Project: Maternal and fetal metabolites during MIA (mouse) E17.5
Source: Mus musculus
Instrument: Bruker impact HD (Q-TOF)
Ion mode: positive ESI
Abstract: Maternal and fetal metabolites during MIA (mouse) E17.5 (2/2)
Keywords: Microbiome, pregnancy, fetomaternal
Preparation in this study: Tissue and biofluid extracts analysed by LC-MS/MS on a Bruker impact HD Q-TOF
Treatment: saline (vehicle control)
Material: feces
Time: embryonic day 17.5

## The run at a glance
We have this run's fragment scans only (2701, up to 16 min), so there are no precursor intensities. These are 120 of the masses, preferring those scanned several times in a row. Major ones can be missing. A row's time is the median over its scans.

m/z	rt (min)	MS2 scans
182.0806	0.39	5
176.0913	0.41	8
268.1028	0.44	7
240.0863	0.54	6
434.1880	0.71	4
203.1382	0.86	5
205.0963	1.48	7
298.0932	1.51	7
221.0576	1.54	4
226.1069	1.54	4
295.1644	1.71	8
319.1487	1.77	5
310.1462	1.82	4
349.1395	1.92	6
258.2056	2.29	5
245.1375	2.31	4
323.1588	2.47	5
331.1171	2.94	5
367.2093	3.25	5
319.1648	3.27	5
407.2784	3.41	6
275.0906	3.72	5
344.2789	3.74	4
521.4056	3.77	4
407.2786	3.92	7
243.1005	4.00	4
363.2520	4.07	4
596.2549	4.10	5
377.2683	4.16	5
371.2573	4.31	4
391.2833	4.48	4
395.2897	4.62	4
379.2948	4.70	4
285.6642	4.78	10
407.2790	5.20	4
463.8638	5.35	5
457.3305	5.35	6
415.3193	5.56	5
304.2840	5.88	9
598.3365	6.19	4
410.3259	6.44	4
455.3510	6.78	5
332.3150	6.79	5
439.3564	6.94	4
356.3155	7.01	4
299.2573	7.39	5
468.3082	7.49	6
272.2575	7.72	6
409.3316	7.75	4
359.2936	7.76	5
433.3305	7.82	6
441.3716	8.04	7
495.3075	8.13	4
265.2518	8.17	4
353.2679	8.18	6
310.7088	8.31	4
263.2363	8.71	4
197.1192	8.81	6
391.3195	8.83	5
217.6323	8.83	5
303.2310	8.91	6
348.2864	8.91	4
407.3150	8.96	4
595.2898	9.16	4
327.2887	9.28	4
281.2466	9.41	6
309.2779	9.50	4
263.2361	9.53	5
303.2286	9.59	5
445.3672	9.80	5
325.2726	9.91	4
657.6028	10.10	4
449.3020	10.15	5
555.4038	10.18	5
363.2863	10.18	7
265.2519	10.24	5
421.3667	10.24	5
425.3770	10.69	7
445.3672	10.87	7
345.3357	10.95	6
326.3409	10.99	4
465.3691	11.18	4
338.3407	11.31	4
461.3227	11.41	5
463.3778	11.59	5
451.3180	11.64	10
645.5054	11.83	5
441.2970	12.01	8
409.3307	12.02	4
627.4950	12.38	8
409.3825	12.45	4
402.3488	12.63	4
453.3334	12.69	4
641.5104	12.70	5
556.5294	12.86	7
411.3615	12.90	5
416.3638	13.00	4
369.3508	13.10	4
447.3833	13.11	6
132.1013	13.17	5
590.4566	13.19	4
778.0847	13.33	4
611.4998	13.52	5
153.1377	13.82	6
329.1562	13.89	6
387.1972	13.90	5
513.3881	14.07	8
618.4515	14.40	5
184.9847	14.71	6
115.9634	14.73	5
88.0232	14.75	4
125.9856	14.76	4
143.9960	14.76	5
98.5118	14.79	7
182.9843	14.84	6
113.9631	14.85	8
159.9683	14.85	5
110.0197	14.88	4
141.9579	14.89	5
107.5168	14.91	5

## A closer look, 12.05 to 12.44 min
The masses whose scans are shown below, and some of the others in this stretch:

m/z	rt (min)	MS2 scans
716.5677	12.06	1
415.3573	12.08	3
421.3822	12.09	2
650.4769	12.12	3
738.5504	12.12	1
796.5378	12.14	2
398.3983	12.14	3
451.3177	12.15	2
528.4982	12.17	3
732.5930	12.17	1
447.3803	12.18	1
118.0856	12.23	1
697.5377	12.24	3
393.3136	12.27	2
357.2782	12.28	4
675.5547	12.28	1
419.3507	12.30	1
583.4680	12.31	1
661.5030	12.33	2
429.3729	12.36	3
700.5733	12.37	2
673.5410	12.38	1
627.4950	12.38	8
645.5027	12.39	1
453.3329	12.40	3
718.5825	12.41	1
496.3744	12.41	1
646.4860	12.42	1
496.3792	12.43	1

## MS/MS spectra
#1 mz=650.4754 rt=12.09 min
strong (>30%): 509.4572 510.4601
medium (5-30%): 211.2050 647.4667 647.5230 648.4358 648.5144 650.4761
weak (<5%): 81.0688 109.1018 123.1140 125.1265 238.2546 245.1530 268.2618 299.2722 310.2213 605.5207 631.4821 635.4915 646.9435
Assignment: Level 3: PE 29:0 | C34H68NO8P | [M+H]+.
Peaks: 211.2050: C14H27O+ | 268.2618: C17H34NO+ | 509.4572: C32H61O4+ | 650.4761: C34H69NO8P+ precursor

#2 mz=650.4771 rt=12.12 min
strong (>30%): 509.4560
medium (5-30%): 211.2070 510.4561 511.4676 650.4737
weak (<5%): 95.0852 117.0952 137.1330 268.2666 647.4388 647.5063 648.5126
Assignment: Fragments are those of a phosphatidylethanolamine. Mass fits PE 29:0, C34H68NO8P, as [M+H]+.
Peaks: 509.4560: C32H61O4+ | 511.4676: C32H63O4+ | 650.4737: C34H69NO8P+ precursor

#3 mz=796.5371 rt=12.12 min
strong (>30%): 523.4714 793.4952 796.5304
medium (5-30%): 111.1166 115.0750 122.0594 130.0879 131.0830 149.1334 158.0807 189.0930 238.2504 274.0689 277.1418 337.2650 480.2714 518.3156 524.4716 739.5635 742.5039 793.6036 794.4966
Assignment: Precursor loses 3 H2O to 742.5039. Low-mass fragments fit 111.1166 C8H15+. No formula scored well. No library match.

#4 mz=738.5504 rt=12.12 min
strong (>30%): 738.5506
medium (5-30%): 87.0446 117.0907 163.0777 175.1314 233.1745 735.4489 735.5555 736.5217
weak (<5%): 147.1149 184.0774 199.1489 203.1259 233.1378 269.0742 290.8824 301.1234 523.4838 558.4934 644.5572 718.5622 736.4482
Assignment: Best ion formula, uncertain: C40H77NNaO9+. Another ion of the same compound would help confirm this.

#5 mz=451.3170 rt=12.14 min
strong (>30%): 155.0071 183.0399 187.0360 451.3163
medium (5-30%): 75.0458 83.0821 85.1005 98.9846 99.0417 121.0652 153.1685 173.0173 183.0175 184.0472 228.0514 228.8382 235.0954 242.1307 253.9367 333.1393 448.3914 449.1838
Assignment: Low-mass fragments fit 121.0652 C8H9O+, 85.1005 C6H13+. No formula scored well. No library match.

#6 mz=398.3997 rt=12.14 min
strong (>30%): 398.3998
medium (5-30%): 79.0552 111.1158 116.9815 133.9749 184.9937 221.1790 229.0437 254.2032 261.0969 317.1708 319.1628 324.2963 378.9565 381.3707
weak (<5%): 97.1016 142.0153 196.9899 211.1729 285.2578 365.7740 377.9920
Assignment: Best ion formula, uncertain: C25H52NO2+.

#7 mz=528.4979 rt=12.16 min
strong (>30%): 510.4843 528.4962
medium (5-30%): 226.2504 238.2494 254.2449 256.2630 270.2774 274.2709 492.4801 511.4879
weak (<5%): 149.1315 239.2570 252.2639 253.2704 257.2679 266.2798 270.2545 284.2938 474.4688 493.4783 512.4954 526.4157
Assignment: Best ion formula, uncertain: C32H66NO4+. A better scan would help confirm this. Estimated probability 0.89.
Peaks: 149.1315: C11H17+ | 226.2504: C15H32N+ | 254.2449: C16H32NO+ | 256.2630: C16H34NO+ | 270.2774: C17H36NO+ | 274.2709: C16H36NO2+ | 284.2938: C18H38NO+ | 510.4843: C32H64NO3+ loss of H2O | 528.4962: C32H66NO4+ precursor

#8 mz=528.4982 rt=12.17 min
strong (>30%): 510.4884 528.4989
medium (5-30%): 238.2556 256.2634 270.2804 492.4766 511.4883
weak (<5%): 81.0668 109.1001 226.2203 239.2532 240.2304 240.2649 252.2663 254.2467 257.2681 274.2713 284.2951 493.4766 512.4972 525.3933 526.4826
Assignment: C32H66NO4+; most likely C32H65NO4 as [M+H]+. No structure assigned. Estimated probability 0.96. Class: Sphingolipids.
Peaks: 252.2663: C17H34N+ | 254.2467: C16H32NO+ | 256.2634: C16H34NO+ | 274.2713: C16H36NO2+ | 284.2951: C18H38NO+ | 492.4766: C32H62NO2+ loss of 2 H2O | 510.4884: C32H64NO3+ loss of H2O | 528.4989: C32H66NO4+ precursor

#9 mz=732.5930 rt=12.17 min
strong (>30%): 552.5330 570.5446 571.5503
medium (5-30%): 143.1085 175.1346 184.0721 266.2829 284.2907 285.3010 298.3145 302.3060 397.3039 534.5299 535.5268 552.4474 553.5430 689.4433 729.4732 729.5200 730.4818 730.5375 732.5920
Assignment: C41H82NO9+; most likely C41H81NO9 as [M+H]+. No structure assigned. Estimated probability 0.94. Class: Sphingolipids.
Peaks: 266.2829: C18H36N+ | 302.3060: C18H40NO2+ | 552.4474: C29H62NO8+ | 552.5330: C35H70NO3+ | 570.5446: C35H72NO4+ | 732.5920: C41H82NO9+ precursor

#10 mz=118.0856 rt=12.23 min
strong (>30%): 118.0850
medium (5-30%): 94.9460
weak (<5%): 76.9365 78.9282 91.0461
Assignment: Best ion formula, uncertain: C5H12NO2+. A better scan would help confirm this.

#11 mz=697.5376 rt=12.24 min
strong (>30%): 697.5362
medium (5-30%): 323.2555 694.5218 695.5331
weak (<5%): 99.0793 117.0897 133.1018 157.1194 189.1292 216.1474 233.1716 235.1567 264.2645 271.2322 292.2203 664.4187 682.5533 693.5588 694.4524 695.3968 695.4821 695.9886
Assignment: Best ion formula, uncertain: C42H74NaO6+. Another ion of the same compound would help confirm this.

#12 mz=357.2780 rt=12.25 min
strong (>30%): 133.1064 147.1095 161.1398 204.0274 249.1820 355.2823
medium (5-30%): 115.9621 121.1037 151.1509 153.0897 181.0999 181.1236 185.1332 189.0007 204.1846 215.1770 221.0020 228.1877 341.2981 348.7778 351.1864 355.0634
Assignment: No formula scored well. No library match.

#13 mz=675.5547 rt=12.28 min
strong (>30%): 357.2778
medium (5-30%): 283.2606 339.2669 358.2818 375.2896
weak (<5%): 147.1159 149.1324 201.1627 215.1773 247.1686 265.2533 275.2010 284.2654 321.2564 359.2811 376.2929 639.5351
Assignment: C42H75O6+; most likely C42H74O6 as [M+H]+. No structure assigned. Estimated probability 0.89. Class: Steroids and steroid derivatives.
Peaks: 283.2606: C18H35O2+ | 339.2669: C24H35O+ | 357.2778: C24H37O2+ | 375.2896: C24H39O3+
Candidates for C42H74O6 [M+H]+, with the chance of each: CCCCCCC(O)CCCCCCCCCCC(=O)OC1CCC2(C)C(CCC3C2CC(O)C2(C)C(C(C)CCC(=O)O)CCC32)C1 (in silico) (8%) | CCCCCCC(O)CCCCCCCCCCC(=O)OC1CCC2(C)C(C1)CC(O)C1C2CCC2(C)C(C(C)CCC(=O)O)CCC12 (in silico) (6%) | not listed (86%)

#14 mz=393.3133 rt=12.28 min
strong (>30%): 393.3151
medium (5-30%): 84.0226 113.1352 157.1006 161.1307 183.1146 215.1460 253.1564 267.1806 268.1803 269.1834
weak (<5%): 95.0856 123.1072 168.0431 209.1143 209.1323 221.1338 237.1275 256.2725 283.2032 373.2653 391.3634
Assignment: Best ion formula, uncertain: C28H41O+. A better scan would help confirm this.

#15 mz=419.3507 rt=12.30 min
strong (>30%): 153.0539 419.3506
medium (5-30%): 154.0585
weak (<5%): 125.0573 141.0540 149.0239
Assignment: C27H47O3+; most likely C27H46O3 as [M+H]+. No structure assigned. Estimated probability 0.91.
Peaks: 141.0540: C7H9O3+ | 153.0539: C8H9O3+ | 419.3506: C27H47O3+ precursor
Candidates for C27H46O3 [M+H]+, with the chance of each: CCCCCCCCCCCCCCCCCCCCC1=CC(=O)C=C(OC)C1=O (in silico) (8%) | COc1c(O)cc(O)cc1CCC(C)CCCC(C)CCCC(C)CCC=C(C)C (4%) | not listed (88%)

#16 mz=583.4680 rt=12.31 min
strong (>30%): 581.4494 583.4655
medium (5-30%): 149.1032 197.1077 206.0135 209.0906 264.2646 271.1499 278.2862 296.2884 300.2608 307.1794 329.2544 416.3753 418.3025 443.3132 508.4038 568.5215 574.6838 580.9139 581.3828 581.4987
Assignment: No formula scored well. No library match.

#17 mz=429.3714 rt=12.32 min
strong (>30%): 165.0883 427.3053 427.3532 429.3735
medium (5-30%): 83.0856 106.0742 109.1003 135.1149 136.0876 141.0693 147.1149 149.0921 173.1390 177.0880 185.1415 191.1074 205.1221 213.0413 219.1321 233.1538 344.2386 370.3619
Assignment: Best ion formula, uncertain: C29H49O2+.

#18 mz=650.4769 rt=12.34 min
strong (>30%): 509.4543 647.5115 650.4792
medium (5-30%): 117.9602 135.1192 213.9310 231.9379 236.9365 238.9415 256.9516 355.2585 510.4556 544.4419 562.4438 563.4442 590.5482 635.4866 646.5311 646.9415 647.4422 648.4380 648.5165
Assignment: Fragments are those of a phosphatidylethanolamine. Mass fits PE 29:0, C34H68NO8P, as [M+H]+. Sum composition; the individual chains are not resolved.
Peaks: 355.2585: C17H40O5P+ | 509.4543: C32H61O4+ | 562.4438: C34H60NO5+ | 650.4792: C34H69NO8P+ precursor

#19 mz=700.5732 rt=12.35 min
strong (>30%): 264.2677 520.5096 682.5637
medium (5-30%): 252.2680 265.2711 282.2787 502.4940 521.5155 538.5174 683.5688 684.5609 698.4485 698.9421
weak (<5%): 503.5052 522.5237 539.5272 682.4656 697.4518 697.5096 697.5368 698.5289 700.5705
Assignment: hexosylceramide; HexCer 18:1;O2/16:0; C40H77NO8; [M+H]+. Double-bond positions are not determined.
Peaks: 252.2680: C17H34N+ | 264.2677: C18H34N+ | 282.2787: C18H36NO+ | 502.4940: C34H64NO+ | 520.5096: C34H66NO2+ | 538.5174: C34H68NO3+ | 700.5705: C40H78NO8+ precursor

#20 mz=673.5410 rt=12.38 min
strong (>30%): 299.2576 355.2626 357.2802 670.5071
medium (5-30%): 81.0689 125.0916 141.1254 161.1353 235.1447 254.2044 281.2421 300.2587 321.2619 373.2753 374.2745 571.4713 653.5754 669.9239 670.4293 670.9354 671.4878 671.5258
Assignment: Low-mass fragments fit 81.0689 C6H9+. No formula scored well. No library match.

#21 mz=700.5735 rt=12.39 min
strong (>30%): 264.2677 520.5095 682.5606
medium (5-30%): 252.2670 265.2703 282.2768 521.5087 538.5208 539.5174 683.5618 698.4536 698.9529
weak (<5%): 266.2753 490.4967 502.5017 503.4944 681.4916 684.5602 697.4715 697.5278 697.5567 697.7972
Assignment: Fragments are those of a hexosylceramide. Mass fits HexCer 18:1;O2/16:0, C40H77NO8, as [M+H]+. Double-bond positions are not determined.
Peaks: 252.2670: C17H34N+ | 264.2677: C18H34N+ | 282.2768: C18H36NO+ | 520.5095: C34H66NO2+ | 521.5087: C38H65+ | 538.5208: C34H68NO3+ | 539.5174: C38H67O+ | 682.5606: C40H76NO7+ loss of H2O

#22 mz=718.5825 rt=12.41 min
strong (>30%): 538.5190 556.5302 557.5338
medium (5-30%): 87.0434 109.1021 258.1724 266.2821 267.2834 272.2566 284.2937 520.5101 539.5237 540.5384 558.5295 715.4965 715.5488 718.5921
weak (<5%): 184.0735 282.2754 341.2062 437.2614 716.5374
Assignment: A weak lead: HexCer 34:0;O3, C40H79NO9, [M+H]+. Estimated probability 0.55.
Peaks: 87.0434: C4H7O2+ | 266.2821: C18H36N+ | 272.2566: C16H34NO2+ | 284.2937: C18H38NO+ | 520.5101: C34H66NO2+ | 538.5190: C34H68NO3+ | 556.5302: C34H70NO4+

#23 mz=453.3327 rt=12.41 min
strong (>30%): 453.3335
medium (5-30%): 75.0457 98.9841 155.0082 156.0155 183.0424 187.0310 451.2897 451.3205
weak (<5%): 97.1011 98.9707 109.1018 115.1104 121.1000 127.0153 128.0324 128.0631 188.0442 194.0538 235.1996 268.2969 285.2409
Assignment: Low-mass fragments fit 121.1000 C9H13+, 109.1018 C8H13+, 97.1011 C7H13+. No formula scored well. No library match.

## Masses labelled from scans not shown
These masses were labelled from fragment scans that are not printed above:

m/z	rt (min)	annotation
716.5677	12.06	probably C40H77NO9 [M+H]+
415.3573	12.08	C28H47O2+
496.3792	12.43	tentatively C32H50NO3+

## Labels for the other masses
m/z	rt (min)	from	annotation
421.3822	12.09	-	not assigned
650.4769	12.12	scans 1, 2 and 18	PE 29:0, C34H68NO8P [M+H]+
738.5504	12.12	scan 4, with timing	probably [M+Na]+ of the molecule that gives 716.5677 (C40H77NO9)
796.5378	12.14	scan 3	not assigned
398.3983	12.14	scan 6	tentatively C25H52NO2+
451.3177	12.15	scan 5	not assigned
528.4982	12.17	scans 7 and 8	probably C32H65NO4 [M+H]+
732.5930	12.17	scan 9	probably C41H81NO9 [M+H]+
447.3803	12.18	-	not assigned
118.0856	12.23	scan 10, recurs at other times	tentatively C5H12NO2+ (perhaps background, or a peak's tail)
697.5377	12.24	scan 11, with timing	probably [M+Na]+ of the molecule that gives 675.5547 (C42H74O6)
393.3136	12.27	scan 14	tentatively C28H41O+
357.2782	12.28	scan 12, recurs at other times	not assigned (perhaps background, or a peak's tail)
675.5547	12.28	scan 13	probably C42H74O6 [M+H]+
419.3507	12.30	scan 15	probably C27H46O3 [M+H]+
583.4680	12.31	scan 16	not assigned
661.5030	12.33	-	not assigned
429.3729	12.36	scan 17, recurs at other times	tentatively C29H49O2+ (perhaps background, or a peak's tail)
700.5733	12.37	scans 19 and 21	HexCer 18:1;O2/16:0, C40H77NO8 [M+H]+
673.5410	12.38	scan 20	not assigned
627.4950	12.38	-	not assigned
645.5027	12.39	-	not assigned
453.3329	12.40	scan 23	not assigned
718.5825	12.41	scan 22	tentatively HexCer 34:0;O3, C40H79NO9 [M+H]+
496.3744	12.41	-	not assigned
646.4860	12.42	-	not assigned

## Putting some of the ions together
- At 12.06 min, 2 masses probably come from one molecule, C40H77NO9: 716.5677 [M+H]+ and 738.5504 [M+Na]+.
- At 12.28 min, 2 masses probably come from one molecule, C42H74O6: 675.5547 [M+H]+ and 697.5377 [M+Na]+.